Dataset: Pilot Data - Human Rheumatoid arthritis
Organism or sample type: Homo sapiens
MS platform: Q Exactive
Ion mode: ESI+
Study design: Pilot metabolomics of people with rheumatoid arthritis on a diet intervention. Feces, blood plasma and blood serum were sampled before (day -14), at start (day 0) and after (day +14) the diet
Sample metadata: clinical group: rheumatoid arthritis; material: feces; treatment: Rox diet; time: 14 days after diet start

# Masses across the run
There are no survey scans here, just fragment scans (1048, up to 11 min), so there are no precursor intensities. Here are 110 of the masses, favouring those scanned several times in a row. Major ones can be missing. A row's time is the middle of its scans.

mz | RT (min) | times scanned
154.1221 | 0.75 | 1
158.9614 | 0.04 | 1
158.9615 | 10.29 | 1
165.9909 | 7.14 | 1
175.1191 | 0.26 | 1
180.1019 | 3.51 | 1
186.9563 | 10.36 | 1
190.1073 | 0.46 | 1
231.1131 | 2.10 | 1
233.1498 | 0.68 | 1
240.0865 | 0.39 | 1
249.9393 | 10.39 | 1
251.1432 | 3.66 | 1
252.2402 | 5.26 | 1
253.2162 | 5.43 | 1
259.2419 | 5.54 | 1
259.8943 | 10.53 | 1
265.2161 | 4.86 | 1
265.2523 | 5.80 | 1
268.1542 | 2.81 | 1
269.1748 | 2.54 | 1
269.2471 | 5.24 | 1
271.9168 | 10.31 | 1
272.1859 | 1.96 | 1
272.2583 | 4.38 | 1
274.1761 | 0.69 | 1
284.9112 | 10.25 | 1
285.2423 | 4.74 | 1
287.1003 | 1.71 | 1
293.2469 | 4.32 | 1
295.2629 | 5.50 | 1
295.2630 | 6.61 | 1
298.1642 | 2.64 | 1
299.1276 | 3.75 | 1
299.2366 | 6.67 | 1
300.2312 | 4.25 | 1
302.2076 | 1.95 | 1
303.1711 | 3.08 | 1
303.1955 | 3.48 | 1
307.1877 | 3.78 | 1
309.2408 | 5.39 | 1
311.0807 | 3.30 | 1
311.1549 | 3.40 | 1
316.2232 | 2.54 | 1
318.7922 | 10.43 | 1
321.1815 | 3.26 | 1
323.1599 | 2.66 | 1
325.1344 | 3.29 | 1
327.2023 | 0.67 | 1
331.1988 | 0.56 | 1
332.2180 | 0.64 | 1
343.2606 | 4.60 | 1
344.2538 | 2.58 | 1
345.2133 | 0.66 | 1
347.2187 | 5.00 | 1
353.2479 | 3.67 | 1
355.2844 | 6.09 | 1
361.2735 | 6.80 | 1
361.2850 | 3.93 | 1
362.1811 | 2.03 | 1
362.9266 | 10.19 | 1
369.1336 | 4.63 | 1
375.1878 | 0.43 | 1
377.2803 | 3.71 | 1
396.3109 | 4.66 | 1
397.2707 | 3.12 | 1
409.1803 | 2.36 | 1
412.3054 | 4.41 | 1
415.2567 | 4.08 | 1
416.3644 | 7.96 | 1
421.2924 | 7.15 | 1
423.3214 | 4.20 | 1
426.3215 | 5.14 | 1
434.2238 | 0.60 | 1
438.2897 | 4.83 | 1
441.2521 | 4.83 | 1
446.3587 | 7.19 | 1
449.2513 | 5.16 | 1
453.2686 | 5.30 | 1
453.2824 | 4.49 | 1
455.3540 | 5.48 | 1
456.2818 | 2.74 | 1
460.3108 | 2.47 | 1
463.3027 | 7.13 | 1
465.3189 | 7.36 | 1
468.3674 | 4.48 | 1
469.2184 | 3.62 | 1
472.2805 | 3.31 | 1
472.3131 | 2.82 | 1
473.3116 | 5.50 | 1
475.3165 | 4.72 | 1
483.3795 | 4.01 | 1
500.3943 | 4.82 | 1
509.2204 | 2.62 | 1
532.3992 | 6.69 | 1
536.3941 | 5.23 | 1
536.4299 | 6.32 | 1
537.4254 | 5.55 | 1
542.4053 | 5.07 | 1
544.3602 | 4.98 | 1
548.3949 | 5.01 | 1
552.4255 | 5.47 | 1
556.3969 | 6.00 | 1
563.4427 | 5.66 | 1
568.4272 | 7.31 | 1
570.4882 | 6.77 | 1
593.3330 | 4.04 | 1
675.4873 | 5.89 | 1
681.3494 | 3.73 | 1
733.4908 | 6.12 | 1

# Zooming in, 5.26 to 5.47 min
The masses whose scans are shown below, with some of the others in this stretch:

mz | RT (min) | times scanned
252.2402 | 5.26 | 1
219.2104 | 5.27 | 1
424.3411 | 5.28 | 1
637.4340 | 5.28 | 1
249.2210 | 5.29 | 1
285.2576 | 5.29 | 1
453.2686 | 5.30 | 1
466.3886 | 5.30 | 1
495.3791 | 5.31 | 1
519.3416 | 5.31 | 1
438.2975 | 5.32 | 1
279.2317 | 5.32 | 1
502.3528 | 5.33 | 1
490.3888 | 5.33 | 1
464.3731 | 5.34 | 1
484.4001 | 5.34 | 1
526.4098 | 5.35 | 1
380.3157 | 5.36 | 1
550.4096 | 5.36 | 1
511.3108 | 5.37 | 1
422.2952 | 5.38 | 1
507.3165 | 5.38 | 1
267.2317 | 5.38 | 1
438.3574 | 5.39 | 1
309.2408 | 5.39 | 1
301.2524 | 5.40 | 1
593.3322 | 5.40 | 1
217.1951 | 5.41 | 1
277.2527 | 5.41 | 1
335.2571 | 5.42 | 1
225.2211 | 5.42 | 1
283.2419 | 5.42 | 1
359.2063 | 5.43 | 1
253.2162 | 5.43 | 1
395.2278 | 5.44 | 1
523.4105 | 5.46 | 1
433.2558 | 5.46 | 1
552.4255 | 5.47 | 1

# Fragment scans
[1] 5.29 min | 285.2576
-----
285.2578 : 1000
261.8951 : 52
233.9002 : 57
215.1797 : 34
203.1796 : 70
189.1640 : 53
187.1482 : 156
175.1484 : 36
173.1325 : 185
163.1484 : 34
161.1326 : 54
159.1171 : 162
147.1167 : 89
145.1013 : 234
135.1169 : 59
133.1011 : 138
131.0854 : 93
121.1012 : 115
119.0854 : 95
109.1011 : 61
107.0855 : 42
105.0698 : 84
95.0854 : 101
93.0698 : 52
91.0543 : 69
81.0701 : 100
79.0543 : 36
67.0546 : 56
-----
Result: Ion formula C21H33+; adduct and structure open.
Peak formulas, by exact mass:
67.0546 = C5H7+
79.0543 = C6H7+
81.0701 = C6H9+
91.0543 = C7H7+
93.0698 = C7H9+
95.0854 = C7H11+
105.0698 = C8H9+
107.0855 = C8H11+
109.1011 = C8H13+
119.0854 = C9H11+
121.1012 = C9H13+
131.0854 = C10H11+
133.1011 = C10H13+
135.1169 = C10H15+
145.1013 = C11H13+
147.1167 = C11H15+
159.1171 = C12H15+
161.1326 = C12H17+
163.1484 = C12H19+
173.1325 = C13H17+
175.1484 = C13H19+
187.1482 = C14H19+
189.1640 = C14H21+
203.1796 = C15H23+
215.1797 = C16H23+
285.2578 = precursor

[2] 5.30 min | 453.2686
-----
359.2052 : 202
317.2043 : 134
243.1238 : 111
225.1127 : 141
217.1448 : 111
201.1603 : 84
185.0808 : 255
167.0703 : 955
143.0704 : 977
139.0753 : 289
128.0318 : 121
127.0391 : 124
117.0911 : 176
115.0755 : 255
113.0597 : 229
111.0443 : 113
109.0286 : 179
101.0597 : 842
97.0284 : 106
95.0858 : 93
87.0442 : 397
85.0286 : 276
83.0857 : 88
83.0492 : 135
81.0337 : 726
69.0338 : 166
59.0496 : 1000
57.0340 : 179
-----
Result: Likely formula C21H40O10 ([M+H]+, ion C21H41O10+).
Peak formulas, by exact mass:
57.0340 = C3H5O+
59.0496 = C3H7O+
69.0338 = C4H5O+
81.0337 = C5H5O+
83.0492 = C5H7O+
83.0857 = C6H11+
85.0286 = C4H5O2+
87.0442 = C4H7O2+
95.0858 = C7H11+
97.0284 = C5H5O2+
101.0597 = C5H9O2+
109.0286 = C6H5O2+
111.0443 = C6H7O2+
113.0597 = C6H9O2+
115.0755 = C6H11O2+
117.0911 = C6H13O2+
127.0391 = C6H7O3+
139.0753 = C8H11O2+
143.0704 = C7H11O3+
167.0703 = C9H11O3+
185.0808 = C9H13O4+
225.1127 = C12H17O4+
359.2052 = C18H31O7+

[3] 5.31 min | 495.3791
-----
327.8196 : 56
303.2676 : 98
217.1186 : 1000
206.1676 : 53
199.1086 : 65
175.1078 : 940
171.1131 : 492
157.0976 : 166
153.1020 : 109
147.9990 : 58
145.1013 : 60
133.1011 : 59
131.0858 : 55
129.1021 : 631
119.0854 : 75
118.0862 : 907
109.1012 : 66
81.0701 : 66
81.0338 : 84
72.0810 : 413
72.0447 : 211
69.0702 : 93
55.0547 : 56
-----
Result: Tentative composition C28H51N2O5+.
Peak formulas, by exact mass:
55.0547 = C4H7+
69.0702 = C5H9+
72.0447 = C3H6NO+
72.0810 = C4H10N+
81.0338 = C5H5O+
81.0701 = C6H9+
109.1012 = C8H13+
118.0862 = C5H12NO2+
119.0854 = C9H11+
129.1021 = C6H13N2O+
131.0858 = C10H11+
133.1011 = C10H13+
145.1013 = C11H13+
153.1020 = C8H13N2O+
157.0976 = C7H13N2O2+
171.1131 = C8H15N2O2+
175.1078 = C7H15N2O3+
199.1086 = C9H15N2O3+
217.1186 = C9H17N2O4+
303.2676 = C21H35O+

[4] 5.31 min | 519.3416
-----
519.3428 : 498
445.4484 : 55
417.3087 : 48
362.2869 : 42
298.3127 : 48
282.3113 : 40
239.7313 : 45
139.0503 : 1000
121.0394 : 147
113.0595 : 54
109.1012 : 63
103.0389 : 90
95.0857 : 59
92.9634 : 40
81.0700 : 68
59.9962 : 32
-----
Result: Ranked ion formulas (unconfirmed): C29H47N2O6+, score 0.20. By mass alone: 139.0503 C6H7N2O2+, 113.0595 C6H9O2+, 109.1012 C8H13+, 103.0389 C4H7O3+, 95.0857 C7H11+, 81.0700 C6H9+.

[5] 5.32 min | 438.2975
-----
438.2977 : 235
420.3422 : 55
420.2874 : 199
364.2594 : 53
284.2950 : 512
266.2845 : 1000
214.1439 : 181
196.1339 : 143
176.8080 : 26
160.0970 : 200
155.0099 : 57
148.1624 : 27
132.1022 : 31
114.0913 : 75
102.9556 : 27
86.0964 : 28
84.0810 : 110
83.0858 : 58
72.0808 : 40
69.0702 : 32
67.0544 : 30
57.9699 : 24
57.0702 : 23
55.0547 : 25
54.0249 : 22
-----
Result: [M+H]+ of C21H44NO6P. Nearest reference: LPE O-16:1; the fit is partial.
Peak formulas, by exact mass:
83.0858 = C6H11+
84.0810 = C5H10N+
155.0099 = C3H8O5P+
266.2845 = C18H36N+
284.2950 = C18H38NO+
420.2874 = C21H43NO5P+
438.2977 = precursor

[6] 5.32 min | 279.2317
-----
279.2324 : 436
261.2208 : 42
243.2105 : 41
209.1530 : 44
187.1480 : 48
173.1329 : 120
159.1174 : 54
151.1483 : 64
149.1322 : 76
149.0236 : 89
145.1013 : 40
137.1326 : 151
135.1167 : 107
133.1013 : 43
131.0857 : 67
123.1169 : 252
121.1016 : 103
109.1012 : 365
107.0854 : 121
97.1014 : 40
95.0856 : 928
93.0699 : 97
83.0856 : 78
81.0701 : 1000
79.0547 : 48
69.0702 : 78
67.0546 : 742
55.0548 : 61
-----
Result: Ion formula C18H31O2+; adduct and structure open.
Peak formulas, by exact mass:
55.0548 = C4H7+
67.0546 = C5H7+
69.0702 = C5H9+
79.0547 = C6H7+
81.0701 = C6H9+
83.0856 = C6H11+
93.0699 = C7H9+
95.0856 = C7H11+
107.0854 = C8H11+
109.1012 = C8H13+
121.1016 = C9H13+
123.1169 = C9H15+
131.0857 = C10H11+
133.1013 = C10H13+
135.1167 = C10H15+
137.1326 = C10H17+
145.1013 = C11H13+
149.1322 = C11H17+
151.1483 = C11H19+
209.1530 = C13H21O2+
243.2105 = C18H27+
261.2208 = C18H29O+
279.2324 = precursor

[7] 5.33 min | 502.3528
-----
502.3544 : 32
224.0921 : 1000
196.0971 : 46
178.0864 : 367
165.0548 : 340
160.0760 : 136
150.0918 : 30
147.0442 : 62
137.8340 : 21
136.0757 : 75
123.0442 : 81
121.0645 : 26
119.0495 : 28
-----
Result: Formula only (level 4): ion C30H48NO5+; adduct uncertain.
Peak formulas, by exact mass:
123.0442 = C7H7O2+
136.0757 = C8H10NO+
147.0442 = C9H7O2+
160.0760 = C10H10NO+
165.0548 = C9H9O3+
178.0864 = C10H12NO2+
196.0971 = C10H14NO3+
224.0921 = C11H14NO4+
502.3544 = precursor

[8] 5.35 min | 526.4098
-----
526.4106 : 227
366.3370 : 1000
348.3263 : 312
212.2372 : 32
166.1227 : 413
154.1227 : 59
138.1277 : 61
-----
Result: Tentative composition C30H56NO6+.
Peak formulas, by exact mass:
138.1277 = C9H16N+
154.1227 = C9H16NO+
166.1227 = C10H16NO+
348.3263 = C23H42NO+
366.3370 = C23H44NO2+
526.4106 = precursor

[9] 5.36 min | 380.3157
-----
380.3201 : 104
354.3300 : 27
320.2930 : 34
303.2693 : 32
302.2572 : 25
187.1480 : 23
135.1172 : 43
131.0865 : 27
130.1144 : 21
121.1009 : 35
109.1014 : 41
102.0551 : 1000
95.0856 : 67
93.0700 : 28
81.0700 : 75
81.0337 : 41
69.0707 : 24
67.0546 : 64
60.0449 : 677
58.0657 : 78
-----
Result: Ion formula C23H42NO3+; adduct and structure open.
Peak formulas, by exact mass:
58.0657 = C3H8N+
60.0449 = C2H6NO+
67.0546 = C5H7+
81.0337 = C5H5O+
81.0700 = C6H9+
95.0856 = C7H11+
102.0551 = C4H8NO2+
109.1014 = C8H13+
135.1172 = C10H15+
380.3201 = precursor

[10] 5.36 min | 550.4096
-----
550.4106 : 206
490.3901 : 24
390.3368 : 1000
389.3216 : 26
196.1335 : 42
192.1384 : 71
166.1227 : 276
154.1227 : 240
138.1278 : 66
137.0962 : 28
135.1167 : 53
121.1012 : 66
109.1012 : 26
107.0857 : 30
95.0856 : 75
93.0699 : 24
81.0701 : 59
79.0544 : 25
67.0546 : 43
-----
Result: Ion formula C32H56NO6+; adduct and structure open.
Peak formulas, by exact mass:
67.0546 = C5H7+
81.0701 = C6H9+
95.0856 = C7H11+
121.1012 = C9H13+
135.1167 = C10H15+
138.1278 = C9H16N+
154.1227 = C9H16NO+
166.1227 = C10H16NO+
192.1384 = C12H18NO+
196.1335 = C11H18NO2+
390.3368 = C25H44NO2+
550.4106 = precursor

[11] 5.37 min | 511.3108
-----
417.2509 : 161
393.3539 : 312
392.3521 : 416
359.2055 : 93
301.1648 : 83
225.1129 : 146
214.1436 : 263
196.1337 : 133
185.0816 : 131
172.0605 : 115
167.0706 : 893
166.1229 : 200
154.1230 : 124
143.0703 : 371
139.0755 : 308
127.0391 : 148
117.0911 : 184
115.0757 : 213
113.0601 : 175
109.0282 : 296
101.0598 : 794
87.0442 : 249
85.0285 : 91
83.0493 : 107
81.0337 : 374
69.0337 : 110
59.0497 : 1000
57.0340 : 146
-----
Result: Tentative composition C24H47O11+.
Peak formulas, by exact mass:
57.0340 = C3H5O+
59.0497 = C3H7O+
69.0337 = C4H5O+
81.0337 = C5H5O+
83.0493 = C5H7O+
85.0285 = C4H5O2+
87.0442 = C4H7O2+
101.0598 = C5H9O2+
109.0282 = C6H5O2+
113.0601 = C6H9O2+
115.0757 = C6H11O2+
117.0911 = C6H13O2+
127.0391 = C6H7O3+
139.0755 = C8H11O2+
143.0703 = C7H11O3+
167.0706 = C9H11O3+
185.0816 = C9H13O4+
225.1129 = C12H17O4+

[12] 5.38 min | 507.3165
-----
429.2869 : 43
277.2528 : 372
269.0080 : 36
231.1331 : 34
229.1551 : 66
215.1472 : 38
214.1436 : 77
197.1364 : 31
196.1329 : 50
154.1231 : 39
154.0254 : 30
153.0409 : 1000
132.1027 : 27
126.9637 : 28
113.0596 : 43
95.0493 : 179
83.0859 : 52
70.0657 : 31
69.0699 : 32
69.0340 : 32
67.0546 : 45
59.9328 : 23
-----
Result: By mass alone: 95.0493 C6H7O+, 83.0859 C6H11+.

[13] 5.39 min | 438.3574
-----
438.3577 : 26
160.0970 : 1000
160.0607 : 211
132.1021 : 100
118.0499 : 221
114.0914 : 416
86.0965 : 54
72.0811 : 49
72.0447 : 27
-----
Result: Tentative composition C26H48NO4+.
Peak formulas, by exact mass:
72.0811 = C4H10N+
86.0965 = C5H12N+
114.0914 = C6H12NO+
118.0499 = C4H8NO3+
132.1021 = C6H14NO2+
160.0607 = C6H10NO4+
160.0970 = C7H14NO3+
438.3577 = precursor

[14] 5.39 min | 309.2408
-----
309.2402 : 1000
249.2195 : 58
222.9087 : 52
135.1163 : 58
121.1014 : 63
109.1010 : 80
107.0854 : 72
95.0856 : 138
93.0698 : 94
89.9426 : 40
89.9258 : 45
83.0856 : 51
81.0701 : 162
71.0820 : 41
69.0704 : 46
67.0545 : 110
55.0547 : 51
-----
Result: Precursor loses C2H4O2 to 249.2195. By mass alone: 135.1163 C10H15+, 121.1014 C9H13+, 109.1010 C8H13+, 107.0854 C8H11+, 95.0856 C7H11+, 93.0698 C7H9+, 83.0856 C6H11+, 81.0701 C6H9+, 69.0704 C5H9+, 67.0545 C5H7+, 55.0547 C4H7+.

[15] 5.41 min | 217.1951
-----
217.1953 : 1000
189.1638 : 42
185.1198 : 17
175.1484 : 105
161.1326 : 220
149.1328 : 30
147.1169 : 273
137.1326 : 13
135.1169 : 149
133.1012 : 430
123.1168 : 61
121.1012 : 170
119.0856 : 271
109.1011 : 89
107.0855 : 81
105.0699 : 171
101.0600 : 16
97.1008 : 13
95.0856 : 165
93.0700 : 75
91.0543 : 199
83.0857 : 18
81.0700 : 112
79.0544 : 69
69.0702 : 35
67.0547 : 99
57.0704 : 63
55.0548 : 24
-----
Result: Ion formula C16H25+; adduct and structure open.
Peak formulas, by exact mass:
55.0548 = C4H7+
57.0704 = C4H9+
67.0547 = C5H7+
69.0702 = C5H9+
79.0544 = C6H7+
81.0700 = C6H9+
83.0857 = C6H11+
91.0543 = C7H7+
93.0700 = C7H9+
95.0856 = C7H11+
105.0699 = C8H9+
107.0855 = C8H11+
109.1011 = C8H13+
119.0856 = C9H11+
121.1012 = C9H13+
123.1168 = C9H15+
133.1012 = C10H13+
135.1169 = C10H15+
147.1169 = C11H15+
149.1328 = C11H17+
161.1326 = C12H17+
175.1484 = C13H19+
189.1638 = C14H21+
217.1953 = precursor

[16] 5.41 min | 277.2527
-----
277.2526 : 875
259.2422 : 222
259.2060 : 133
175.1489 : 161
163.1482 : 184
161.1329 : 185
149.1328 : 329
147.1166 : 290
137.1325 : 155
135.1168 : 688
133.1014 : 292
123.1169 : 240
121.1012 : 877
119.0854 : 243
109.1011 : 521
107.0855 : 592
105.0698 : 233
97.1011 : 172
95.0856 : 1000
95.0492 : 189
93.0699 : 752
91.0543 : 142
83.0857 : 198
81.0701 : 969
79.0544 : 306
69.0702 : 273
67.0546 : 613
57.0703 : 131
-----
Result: Ion formula C19H33O+; adduct and structure open.
Peak formulas, by exact mass:
57.0703 = C4H9+
67.0546 = C5H7+
69.0702 = C5H9+
79.0544 = C6H7+
81.0701 = C6H9+
83.0857 = C6H11+
91.0543 = C7H7+
93.0699 = C7H9+
95.0492 = C6H7O+
95.0856 = C7H11+
97.1011 = C7H13+
105.0698 = C8H9+
107.0855 = C8H11+
109.1011 = C8H13+
119.0854 = C9H11+
121.1012 = C9H13+
123.1169 = C9H15+
133.1014 = C10H13+
135.1168 = C10H15+
137.1325 = C10H17+
147.1166 = C11H15+
149.1328 = C11H17+
161.1329 = C12H17+
163.1482 = C12H19+
175.1489 = C13H19+
259.2422 = C19H31+
277.2526 = precursor

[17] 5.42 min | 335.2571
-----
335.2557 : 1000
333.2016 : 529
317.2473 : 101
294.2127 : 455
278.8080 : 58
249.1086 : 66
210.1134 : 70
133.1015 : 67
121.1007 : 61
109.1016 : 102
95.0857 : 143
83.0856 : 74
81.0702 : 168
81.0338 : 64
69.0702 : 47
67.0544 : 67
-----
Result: Precursor loses H2O to 317.2473. By mass alone: 133.1015 C10H13+, 121.1007 C9H13+, 109.1016 C8H13+, 95.0857 C7H11+, 83.0856 C6H11+, 81.0702 C6H9+, 81.0338 C5H5O+, 69.0702 C5H9+, 67.0544 C5H7+.

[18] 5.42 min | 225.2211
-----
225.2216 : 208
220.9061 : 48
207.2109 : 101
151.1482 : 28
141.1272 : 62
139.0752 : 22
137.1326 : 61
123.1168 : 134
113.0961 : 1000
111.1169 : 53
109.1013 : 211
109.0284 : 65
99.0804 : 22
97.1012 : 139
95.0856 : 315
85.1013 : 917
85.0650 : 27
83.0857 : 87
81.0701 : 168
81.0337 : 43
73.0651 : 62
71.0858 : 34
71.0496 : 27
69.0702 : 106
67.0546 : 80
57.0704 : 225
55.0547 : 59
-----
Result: Ion formula C15H29O+; adduct and structure open.
Peak formulas, by exact mass:
55.0547 = C4H7+
57.0704 = C4H9+
67.0546 = C5H7+
69.0702 = C5H9+
73.0651 = C4H9O+
81.0701 = C6H9+
83.0857 = C6H11+
85.1013 = C6H13+
95.0856 = C7H11+
97.1012 = C7H13+
109.1013 = C8H13+
111.1169 = C8H15+
113.0961 = C7H13O+
123.1168 = C9H15+
137.1326 = C10H17+
141.1272 = C9H17O+
207.2109 = C15H27+
225.2216 = precursor

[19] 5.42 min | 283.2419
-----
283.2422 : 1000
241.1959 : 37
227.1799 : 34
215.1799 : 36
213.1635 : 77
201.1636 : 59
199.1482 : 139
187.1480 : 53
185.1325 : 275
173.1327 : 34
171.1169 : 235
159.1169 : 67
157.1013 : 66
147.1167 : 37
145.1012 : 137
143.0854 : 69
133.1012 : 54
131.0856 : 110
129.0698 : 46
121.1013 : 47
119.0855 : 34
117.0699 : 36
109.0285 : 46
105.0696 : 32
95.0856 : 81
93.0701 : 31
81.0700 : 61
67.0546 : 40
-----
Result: Ion formula C21H31+; adduct and structure open.
Peak formulas, by exact mass:
67.0546 = C5H7+
81.0700 = C6H9+
93.0701 = C7H9+
95.0856 = C7H11+
105.0696 = C8H9+
117.0699 = C9H9+
119.0855 = C9H11+
121.1013 = C9H13+
129.0698 = C10H9+
131.0856 = C10H11+
133.1012 = C10H13+
143.0854 = C11H11+
145.1012 = C11H13+
147.1167 = C11H15+
157.1013 = C12H13+
159.1169 = C12H15+
171.1169 = C13H15+
173.1327 = C13H17+
185.1325 = C14H17+
187.1480 = C14H19+
199.1482 = C15H19+
201.1636 = C15H21+
213.1635 = C16H21+
215.1799 = C16H23+
227.1799 = C17H23+
241.1959 = C18H25+
283.2422 = precursor

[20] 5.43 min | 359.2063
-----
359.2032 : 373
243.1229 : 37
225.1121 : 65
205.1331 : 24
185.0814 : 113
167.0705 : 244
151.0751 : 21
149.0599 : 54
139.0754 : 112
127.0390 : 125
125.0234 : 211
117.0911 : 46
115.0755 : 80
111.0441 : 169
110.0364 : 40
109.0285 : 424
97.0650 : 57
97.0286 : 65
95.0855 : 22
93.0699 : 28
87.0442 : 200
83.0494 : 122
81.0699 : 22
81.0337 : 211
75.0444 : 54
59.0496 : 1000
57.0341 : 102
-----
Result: Tentative composition C18H31O7+.
Peak formulas, by exact mass:
57.0341 = C3H5O+
59.0496 = C3H7O+
75.0444 = C3H7O2+
81.0337 = C5H5O+
83.0494 = C5H7O+
87.0442 = C4H7O2+
97.0286 = C5H5O2+
97.0650 = C6H9O+
109.0285 = C6H5O2+
111.0441 = C6H7O2+
115.0755 = C6H11O2+
117.0911 = C6H13O2+
125.0234 = C6H5O3+
127.0390 = C6H7O3+
139.0754 = C8H11O2+
149.0599 = C9H9O2+
167.0705 = C9H11O3+
185.0814 = C9H13O4+
225.1121 = C12H17O4+
359.2032 = precursor

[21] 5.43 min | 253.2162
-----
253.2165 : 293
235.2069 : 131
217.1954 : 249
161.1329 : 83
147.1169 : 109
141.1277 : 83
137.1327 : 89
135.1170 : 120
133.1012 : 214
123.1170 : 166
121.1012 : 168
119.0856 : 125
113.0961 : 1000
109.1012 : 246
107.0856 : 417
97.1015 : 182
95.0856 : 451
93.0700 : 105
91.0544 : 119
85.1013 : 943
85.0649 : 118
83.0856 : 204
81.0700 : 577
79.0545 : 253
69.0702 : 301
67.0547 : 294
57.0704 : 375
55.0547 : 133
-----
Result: Tentatively 10-keto palmitic acid, CCCCCCC(=O)CCCCCCCCC(=O)O (C16H30O3, [M+H-H2O]+).
Chance of each structure for C16H30O3 [M+H-H2O]+:
10-keto palmitic acid, CCCCCCC(=O)CCCCCCCCC(=O)O: 0.58
none of these: 0.42
Peak formulas, by exact mass:
55.0547 = C4H7+
57.0704 = C4H9+
67.0547 = C5H7+
69.0702 = C5H9+
79.0545 = C6H7+
81.0700 = C6H9+
83.0856 = C6H11+
85.0649 = C5H9O+
85.1013 = C6H13+
91.0544 = C7H7+
93.0700 = C7H9+
95.0856 = C7H11+
97.1015 = C7H13+
107.0856 = C8H11+
109.1012 = C8H13+
113.0961 = C7H13O+
119.0856 = C9H11+
121.1012 = C9H13+
123.1170 = C9H15+
133.1012 = C10H13+
135.1170 = C10H15+
137.1327 = C10H17+
141.1277 = C9H17O+
217.1954 = C16H25+
253.2165 = precursor

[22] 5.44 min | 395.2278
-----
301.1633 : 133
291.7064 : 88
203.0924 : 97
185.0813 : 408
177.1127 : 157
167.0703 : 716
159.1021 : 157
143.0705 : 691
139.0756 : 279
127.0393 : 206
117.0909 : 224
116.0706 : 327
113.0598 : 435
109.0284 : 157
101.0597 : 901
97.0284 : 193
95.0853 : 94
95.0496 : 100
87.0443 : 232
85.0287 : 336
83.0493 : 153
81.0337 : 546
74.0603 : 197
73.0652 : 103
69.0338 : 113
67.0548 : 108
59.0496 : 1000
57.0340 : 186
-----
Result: Tentative composition C18H35O9+.
Peak formulas, by exact mass:
57.0340 = C3H5O+
59.0496 = C3H7O+
67.0548 = C5H7+
69.0338 = C4H5O+
73.0652 = C4H9O+
81.0337 = C5H5O+
83.0493 = C5H7O+
85.0287 = C4H5O2+
87.0443 = C4H7O2+
95.0496 = C6H7O+
95.0853 = C7H11+
97.0284 = C5H5O2+
101.0597 = C5H9O2+
109.0284 = C6H5O2+
113.0598 = C6H9O2+
117.0909 = C6H13O2+
127.0393 = C6H7O3+
139.0756 = C8H11O2+
143.0705 = C7H11O3+
159.1021 = C8H15O3+
167.0703 = C9H11O3+
177.1127 = C8H17O4+
185.0813 = C9H13O4+
203.0924 = C9H15O5+

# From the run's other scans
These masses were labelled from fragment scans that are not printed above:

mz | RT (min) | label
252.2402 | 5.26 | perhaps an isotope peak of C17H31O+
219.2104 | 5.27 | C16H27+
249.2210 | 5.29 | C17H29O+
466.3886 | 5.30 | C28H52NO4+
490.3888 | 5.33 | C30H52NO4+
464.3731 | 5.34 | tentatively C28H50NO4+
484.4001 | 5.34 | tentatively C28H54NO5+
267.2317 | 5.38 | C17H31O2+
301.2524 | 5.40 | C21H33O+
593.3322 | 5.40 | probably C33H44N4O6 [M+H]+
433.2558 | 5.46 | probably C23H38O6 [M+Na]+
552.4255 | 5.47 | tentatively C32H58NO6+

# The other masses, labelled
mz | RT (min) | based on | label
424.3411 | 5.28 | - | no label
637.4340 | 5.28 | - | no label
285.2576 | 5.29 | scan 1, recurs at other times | C21H33+ (perhaps background, or a peak's tail)
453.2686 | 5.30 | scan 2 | probably C21H40O10 [M+H]+
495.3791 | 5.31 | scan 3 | tentatively C28H51N2O5+
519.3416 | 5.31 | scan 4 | no label
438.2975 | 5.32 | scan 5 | tentatively LPE O-16:1 or an isomer, C21H44NO6P [M+H]+
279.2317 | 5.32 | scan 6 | C18H31O2+
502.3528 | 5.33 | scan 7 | C30H48NO5+
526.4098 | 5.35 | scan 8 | tentatively C30H56NO6+
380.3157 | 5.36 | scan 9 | C23H42NO3+
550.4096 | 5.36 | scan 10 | C32H56NO6+
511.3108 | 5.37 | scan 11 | tentatively C24H47O11+
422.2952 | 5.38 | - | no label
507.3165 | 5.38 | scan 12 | no label
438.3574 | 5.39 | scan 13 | tentatively C26H48NO4+
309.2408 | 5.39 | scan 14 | no label
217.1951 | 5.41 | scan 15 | C16H25+
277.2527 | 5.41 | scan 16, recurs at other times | C19H33O+ (perhaps background, or a peak's tail)
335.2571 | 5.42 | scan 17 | no label
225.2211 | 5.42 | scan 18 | C15H29O+
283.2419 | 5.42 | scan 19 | C21H31+
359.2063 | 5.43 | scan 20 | tentatively C18H31O7+
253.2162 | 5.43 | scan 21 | tentatively 10-keto palmitic acid, C16H30O3 [M+H-H2O]+
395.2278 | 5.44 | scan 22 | tentatively C18H35O9+
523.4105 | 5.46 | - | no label